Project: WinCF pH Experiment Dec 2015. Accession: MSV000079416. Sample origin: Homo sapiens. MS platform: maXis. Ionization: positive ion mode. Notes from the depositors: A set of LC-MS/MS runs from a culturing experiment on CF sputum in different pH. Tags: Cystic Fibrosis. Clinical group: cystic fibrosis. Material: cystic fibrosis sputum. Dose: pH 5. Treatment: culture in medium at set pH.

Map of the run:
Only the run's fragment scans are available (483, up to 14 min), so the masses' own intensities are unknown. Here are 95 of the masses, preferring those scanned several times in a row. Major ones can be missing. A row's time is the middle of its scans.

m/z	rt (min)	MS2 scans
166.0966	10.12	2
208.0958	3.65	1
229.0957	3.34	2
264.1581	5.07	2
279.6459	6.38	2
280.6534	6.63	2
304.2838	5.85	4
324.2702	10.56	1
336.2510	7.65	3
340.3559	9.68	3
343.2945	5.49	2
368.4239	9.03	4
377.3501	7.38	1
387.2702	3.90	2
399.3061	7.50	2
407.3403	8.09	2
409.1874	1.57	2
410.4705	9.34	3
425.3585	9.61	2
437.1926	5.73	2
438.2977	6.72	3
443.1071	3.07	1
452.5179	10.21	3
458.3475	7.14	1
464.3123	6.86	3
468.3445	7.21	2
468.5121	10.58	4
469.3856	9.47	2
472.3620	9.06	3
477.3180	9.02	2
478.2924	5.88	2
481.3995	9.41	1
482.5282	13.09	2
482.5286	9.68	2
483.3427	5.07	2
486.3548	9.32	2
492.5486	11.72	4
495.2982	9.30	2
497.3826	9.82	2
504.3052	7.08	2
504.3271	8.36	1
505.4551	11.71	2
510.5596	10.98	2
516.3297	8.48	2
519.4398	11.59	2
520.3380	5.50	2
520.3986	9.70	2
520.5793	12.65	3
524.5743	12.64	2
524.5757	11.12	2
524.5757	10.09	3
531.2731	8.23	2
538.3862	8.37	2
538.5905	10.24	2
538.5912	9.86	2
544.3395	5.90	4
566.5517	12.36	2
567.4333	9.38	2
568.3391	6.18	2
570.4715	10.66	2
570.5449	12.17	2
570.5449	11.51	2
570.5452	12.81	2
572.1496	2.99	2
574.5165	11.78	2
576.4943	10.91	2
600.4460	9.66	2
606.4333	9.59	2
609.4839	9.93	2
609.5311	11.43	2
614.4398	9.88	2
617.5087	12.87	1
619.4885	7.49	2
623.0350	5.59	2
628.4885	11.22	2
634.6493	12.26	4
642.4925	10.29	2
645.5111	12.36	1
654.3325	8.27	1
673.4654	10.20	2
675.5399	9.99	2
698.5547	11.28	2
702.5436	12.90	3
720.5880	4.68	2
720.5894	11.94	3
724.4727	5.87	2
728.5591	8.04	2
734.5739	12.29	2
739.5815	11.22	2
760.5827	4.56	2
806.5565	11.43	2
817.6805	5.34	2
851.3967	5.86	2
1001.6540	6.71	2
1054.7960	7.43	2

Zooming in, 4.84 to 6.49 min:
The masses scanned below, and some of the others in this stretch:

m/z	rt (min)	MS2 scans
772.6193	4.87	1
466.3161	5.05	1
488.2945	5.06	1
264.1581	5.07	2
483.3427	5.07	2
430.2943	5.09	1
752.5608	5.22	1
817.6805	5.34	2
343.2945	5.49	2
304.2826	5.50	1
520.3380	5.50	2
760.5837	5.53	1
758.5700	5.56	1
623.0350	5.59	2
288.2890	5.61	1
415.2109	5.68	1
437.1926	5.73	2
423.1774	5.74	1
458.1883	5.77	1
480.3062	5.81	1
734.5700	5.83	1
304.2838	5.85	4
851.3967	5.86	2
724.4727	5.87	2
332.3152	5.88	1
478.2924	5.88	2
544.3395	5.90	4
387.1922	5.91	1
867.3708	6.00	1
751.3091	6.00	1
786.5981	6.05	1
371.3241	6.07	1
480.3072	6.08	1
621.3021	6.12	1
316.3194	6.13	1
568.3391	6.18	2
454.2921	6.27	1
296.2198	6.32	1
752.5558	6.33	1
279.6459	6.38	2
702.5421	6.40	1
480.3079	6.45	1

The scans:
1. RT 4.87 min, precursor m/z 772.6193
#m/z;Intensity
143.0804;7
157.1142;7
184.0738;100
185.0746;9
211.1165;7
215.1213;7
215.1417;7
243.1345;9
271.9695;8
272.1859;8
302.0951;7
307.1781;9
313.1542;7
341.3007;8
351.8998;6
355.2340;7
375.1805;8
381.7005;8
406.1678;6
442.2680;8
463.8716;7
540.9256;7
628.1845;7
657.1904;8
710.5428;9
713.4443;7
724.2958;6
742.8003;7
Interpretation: [M+H]+ of PC O-36:2, C44H86NO7P (rule-based lipid annotation). Only the total of carbons and double bonds is known.
Peaks:
m/z 710.5428 C41H77NO6P+
m/z 313.1542 C16H26O4P+
m/z 272.1859 C14H26NO4+
m/z 243.1345 C9H24O5P+
m/z 215.1417 C15H19O+

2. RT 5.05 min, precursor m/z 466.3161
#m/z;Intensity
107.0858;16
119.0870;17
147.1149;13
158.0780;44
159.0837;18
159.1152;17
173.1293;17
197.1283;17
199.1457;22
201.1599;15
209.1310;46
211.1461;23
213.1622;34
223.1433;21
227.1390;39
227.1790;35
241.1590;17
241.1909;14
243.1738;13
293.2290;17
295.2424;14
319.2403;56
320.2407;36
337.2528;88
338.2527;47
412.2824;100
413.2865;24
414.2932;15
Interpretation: Tentative: glycocholic acid (C26H43NO6, [M+H]+), CC(CCC(=O)NCC(=O)O)C1CCC2C3C(O)CC4CC(O)CCC4(C)C3CC(O)C12C, or a close isomer. Alternative with the same formula: glycohyocholic acid (CC(CCC(=O)NCC(=O)O)C1CCC2C3C(O)C(O)C4CC(O)CCC4(C)C3CCC12C).
Peaks:
m/z 412.2824 C26H38NO3+
m/z 338.2527 C16H36NO6+
m/z 337.2528 C24H33O+
m/z 319.2403 C24H31+
m/z 293.2290 C15H33O5+
m/z 243.1738 C17H23O+
m/z 241.1590 C17H21O+
m/z 227.1790 C17H23+
m/z 213.1622 C16H21+
m/z 211.1461 C16H19+
m/z 209.1310 C16H17+
m/z 159.1152 C12H15+
m/z 107.0858 C8H11+

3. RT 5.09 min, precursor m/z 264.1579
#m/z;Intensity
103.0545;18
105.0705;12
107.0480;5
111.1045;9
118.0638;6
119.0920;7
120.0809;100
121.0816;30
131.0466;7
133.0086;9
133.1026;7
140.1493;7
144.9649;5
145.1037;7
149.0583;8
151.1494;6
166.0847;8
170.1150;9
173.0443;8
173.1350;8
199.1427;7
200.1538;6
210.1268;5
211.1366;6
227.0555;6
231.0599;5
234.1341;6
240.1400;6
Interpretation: [M+H]+ of C15H21NO3; a weak lead is Phe-C6:0, CCCCCC(=O)NC(Cc1ccccc1)C(=O)O or something close to it. Likely class: Carboxylic acids and derivatives.
Structure candidates for C15H21NO3 [M+H]+, most likely first:
Phe-C6:0, CCCCCC(=O)NC(Cc1ccccc1)C(=O)O: 0.43
2-(4-methylpentanoylamino)-3-phenylpropanoic acid, CC(C)CCC(=O)NC(Cc1ccccc1)C(=O)O: 0.21
none of these: 0.36
Peaks:
m/z 210.1268 C15H16N+
m/z 166.0847 C9H12NO2+
m/z 149.0583 C9H9O2+
m/z 120.0809 C8H10N+
m/z 118.0638 C8H8N+
m/z 107.0480 C7H7O+
m/z 105.0705 C8H9+
m/z 103.0545 C8H7+

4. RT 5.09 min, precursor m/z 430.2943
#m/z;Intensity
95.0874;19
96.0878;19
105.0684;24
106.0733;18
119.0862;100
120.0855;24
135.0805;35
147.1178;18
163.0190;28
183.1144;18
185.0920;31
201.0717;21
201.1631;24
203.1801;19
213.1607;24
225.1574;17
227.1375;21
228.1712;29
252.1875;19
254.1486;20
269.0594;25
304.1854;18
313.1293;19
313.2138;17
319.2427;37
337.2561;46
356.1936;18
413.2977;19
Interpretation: Low-mass fragments fit 135.0805 C9H11O+, 119.0862 C9H11+.

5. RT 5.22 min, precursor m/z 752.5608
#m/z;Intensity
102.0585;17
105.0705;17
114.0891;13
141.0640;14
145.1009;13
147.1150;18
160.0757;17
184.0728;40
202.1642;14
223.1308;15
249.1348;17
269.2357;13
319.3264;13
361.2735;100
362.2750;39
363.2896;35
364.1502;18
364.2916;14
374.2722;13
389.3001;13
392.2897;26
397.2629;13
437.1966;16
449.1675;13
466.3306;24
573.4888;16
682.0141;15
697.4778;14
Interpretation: Low-mass fragments fit 145.1009 C11H13+, 105.0705 C8H9+.

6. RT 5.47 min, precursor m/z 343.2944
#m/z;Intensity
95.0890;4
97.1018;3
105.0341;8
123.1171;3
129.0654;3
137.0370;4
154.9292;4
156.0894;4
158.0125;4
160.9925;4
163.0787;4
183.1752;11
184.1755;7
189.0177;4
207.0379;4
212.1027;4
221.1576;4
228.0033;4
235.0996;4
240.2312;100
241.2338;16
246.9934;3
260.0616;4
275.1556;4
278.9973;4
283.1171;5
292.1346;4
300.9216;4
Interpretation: The ion is C19H39N2O3+.
Peaks:
m/z 240.2312 C15H30NO+
m/z 105.0341 C7H5O+

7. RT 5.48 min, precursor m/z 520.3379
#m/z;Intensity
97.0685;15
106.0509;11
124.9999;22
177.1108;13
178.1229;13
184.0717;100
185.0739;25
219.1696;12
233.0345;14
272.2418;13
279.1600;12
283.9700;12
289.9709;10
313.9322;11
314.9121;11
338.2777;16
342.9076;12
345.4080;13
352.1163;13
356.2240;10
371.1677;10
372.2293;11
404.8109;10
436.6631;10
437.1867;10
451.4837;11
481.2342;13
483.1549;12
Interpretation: Best ion formula, uncertain: C26H51NO7P+.

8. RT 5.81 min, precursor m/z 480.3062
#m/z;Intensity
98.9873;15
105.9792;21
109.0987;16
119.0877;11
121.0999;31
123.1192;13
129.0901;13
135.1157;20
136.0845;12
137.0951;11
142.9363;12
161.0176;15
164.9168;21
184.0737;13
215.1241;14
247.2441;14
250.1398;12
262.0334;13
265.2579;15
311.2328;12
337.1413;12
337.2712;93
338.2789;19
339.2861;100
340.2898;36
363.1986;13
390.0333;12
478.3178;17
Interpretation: Best ion formula, uncertain: C23H47NO7P+. Likely class: Glycerophospholipids.
Peaks:
m/z 339.2861 C21H39O3+
m/z 338.2789 C17H41NO3P+
m/z 337.2712 C21H37O3+
m/z 337.1413 C14H26O7P+
m/z 311.2328 C15H36O4P+
m/z 137.0951 C9H13O+
m/z 135.1157 C10H15+
m/z 129.0901 C7H13O2+
m/z 121.0999 C9H13+

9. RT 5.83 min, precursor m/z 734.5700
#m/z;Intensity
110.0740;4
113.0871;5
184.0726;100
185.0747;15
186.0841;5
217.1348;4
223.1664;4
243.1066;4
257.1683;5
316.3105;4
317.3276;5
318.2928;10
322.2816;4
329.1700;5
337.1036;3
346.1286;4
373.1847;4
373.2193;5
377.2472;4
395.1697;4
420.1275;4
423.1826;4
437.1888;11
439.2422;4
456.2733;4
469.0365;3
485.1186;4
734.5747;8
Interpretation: Best ion formula, uncertain: C40H81NO8P+. Likely class: Glycerophospholipids.
Peaks:
m/z 734.5747 C40H81NO8P+ precursor
m/z 456.2733 C20H43NO8P+
m/z 439.2422 C20H40O8P+
m/z 377.2472 C26H33O2+
m/z 329.1700 C13H30O7P+
m/z 184.0726 C5H15NO4P+

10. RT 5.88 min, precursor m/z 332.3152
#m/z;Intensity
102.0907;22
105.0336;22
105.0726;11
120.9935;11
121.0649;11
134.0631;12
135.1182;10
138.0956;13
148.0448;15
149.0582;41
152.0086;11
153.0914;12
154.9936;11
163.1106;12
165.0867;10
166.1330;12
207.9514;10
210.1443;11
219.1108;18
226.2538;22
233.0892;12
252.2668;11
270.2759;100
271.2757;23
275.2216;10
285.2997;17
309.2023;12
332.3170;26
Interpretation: Best ion formula, uncertain: C19H42NO3+. Some main peaks are unassigned, so the spectrum may be mixed.

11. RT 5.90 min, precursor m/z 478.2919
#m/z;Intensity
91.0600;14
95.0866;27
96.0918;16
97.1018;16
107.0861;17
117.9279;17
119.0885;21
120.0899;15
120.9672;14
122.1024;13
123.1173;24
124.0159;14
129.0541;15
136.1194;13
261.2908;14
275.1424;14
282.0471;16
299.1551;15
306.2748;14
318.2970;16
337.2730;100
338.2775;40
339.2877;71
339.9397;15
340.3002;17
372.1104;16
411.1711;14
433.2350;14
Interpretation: Precursor ion composition C23H45NO7P+; no structure assigned.
Peaks:
m/z 433.2350 C21H38O7P+
m/z 339.2877 C21H39O3+
m/z 337.2730 C21H37O3+
m/z 318.2970 C18H40NO3+
m/z 129.0541 C6H9O3+
m/z 124.0159 C2H7NO3P+
m/z 123.1173 C9H15+
m/z 120.9672 C2H2O4P+
m/z 107.0861 C8H11+
m/z 97.1018 C7H13+

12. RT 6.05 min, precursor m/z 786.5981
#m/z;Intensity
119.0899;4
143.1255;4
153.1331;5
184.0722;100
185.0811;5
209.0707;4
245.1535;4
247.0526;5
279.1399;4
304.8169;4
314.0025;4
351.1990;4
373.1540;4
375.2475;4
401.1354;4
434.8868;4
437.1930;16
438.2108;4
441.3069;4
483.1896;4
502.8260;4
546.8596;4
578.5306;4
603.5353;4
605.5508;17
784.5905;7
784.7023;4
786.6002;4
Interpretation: Lipid: PC 36:2 (C44H84NO8P, [M+H]+).
Peaks:
m/z 786.6002 C44H85NO8P+ precursor
m/z 185.0811 C9H13O4+
m/z 184.0722 C5H15NO4P+

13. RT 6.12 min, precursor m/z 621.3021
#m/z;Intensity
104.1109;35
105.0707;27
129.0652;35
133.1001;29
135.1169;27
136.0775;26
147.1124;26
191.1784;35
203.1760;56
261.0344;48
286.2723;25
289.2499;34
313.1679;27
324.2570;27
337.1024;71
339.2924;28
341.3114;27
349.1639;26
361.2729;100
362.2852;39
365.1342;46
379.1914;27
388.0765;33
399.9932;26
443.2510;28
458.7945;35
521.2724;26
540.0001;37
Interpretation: Low-mass fragments fit 135.1169 C10H15+, 133.1001 C10H13+.

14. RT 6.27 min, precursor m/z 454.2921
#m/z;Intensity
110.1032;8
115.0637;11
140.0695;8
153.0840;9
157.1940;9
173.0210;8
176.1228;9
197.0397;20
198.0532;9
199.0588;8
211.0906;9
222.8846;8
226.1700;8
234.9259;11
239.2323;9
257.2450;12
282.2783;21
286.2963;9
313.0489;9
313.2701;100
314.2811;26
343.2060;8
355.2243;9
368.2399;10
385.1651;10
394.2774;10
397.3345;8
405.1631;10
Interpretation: Level 3: LPE 16:0 | C21H44NO7P | [M+H]+.
Peaks:
m/z 355.2243 C16H36O6P+
m/z 282.2783 C18H36NO+
m/z 257.2450 C16H33O2+
m/z 173.0210 C3H10O6P+
m/z 157.1940 C11H25+
m/z 140.0695 C7H10NO2+

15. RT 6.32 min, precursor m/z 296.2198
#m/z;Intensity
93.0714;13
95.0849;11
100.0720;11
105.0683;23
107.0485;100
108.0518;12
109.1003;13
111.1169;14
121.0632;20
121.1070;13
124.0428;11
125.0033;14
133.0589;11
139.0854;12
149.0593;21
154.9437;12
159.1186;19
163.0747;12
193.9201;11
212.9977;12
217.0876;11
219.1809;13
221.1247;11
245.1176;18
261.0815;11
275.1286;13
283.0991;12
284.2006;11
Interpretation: Likely formula C17H29NO3 ([M+H]+, ion C17H30NO3+). Some main peaks are unassigned, so the spectrum may be mixed.

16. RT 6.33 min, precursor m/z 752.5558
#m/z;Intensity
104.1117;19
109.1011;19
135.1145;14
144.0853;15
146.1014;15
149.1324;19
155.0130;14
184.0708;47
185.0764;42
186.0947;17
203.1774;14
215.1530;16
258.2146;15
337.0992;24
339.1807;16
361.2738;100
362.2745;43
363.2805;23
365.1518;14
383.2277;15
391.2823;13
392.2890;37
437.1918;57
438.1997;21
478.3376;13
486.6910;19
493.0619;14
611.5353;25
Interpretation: Best ion formula, uncertain: C43H79NO7P+.

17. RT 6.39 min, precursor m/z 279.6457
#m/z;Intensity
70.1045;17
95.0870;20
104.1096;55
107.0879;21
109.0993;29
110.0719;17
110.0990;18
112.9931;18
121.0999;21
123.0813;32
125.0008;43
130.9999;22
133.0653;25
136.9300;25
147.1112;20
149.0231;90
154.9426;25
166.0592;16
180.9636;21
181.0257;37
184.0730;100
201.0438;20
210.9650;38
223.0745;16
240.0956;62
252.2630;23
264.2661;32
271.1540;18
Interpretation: Not annotated.

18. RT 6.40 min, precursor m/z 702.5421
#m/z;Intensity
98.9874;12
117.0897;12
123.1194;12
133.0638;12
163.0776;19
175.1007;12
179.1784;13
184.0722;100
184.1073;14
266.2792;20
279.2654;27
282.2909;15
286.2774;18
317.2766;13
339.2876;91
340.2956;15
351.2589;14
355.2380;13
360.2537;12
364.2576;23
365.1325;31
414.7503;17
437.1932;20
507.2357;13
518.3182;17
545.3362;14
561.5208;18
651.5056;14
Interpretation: Best ion formula, uncertain: C39H77NO7P+. Likely class: Glycerophospholipids.
Peaks:
m/z 561.5208 C37H69O3+
m/z 364.2576 C18H39NO4P+
m/z 360.2537 C22H34NO3+
m/z 355.2380 C20H36O3P+
m/z 339.2876 C21H39O3+
m/z 279.2654 C19H35O+
m/z 184.0722 C5H15NO4P+
m/z 179.1784 C13H23+
m/z 133.0638 C9H9O+
m/z 117.0897 C6H13O2+

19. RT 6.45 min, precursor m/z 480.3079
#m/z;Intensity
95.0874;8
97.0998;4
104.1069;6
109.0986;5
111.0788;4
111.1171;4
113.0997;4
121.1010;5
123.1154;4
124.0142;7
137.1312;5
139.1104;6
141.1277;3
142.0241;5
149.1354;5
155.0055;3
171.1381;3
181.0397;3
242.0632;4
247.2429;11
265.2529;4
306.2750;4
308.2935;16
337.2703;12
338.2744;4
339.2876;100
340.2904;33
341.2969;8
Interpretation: lysophosphatidylethanolamine; LPE 18:1; C23H46NO7P; [M+H]+.
Peaks:
m/z 339.2876 C21H39O3+
m/z 337.2703 C21H37O3+
m/z 308.2935 C20H38NO+
m/z 265.2529 C18H33O+
m/z 139.1104 C9H15O+
m/z 137.1312 C10H17+
m/z 124.0142 C2H7NO3P+
m/z 123.1154 C9H15+
m/z 121.1010 C9H13+
m/z 111.1171 C8H15+
m/z 97.0998 C7H13+

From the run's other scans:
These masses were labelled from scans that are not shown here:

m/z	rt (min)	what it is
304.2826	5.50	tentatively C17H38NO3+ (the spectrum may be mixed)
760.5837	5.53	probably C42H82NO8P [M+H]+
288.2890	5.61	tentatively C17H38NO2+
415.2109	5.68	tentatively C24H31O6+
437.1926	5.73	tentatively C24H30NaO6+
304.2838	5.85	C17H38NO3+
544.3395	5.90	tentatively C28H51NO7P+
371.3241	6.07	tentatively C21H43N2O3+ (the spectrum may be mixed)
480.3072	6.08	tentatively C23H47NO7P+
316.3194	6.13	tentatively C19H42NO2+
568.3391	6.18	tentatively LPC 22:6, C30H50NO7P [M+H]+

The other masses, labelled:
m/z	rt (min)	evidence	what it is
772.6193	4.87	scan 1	PC O-36:2, C44H86NO7P [M+H]+
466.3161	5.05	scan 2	tentatively glycocholic acid or an isomer, C26H43NO6 [M+H]+
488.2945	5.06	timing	probably [M+Na]+ of the molecule that gives 466.3161 (tentatively glycocholic acid or an isomer)
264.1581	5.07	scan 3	tentatively Phe-C6:0 or an isomer, C15H21NO3 [M+H]+
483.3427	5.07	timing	probably [M+NH4]+ of the molecule that gives 466.3161 (tentatively glycocholic acid or an isomer)
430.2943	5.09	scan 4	unknown
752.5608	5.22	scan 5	unknown
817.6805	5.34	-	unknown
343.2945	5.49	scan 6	C19H39N2O3+
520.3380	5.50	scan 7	tentatively C26H51NO7P+
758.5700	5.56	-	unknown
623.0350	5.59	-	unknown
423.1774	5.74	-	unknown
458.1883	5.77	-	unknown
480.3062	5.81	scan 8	tentatively C23H47NO7P+
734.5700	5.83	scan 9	tentatively C40H81NO8P+
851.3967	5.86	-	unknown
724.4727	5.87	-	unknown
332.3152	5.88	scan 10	tentatively C19H42NO3+ (the spectrum may be mixed)
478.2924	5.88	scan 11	C23H45NO7P+
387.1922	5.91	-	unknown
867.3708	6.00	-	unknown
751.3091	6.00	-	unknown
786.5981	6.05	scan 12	PC 36:2, C44H84NO8P [M+H]+
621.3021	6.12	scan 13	unknown
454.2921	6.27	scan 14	LPE 16:0, C21H44NO7P [M+H]+
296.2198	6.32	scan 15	probably C17H29NO3 [M+H]+ (the spectrum may be mixed)
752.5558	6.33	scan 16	tentatively C43H79NO7P+
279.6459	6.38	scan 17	unknown
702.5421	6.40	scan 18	tentatively C39H77NO7P+
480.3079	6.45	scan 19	LPE 18:1, C23H46NO7P [M+H]+

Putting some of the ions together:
- At 5.05 min, 3 masses probably come from one molecule, tentatively glycocholic acid or an isomer (C26H43NO6): 466.3161 [M+H]+, 488.2945 [M+Na]+ and 483.3427 [M+NH4]+.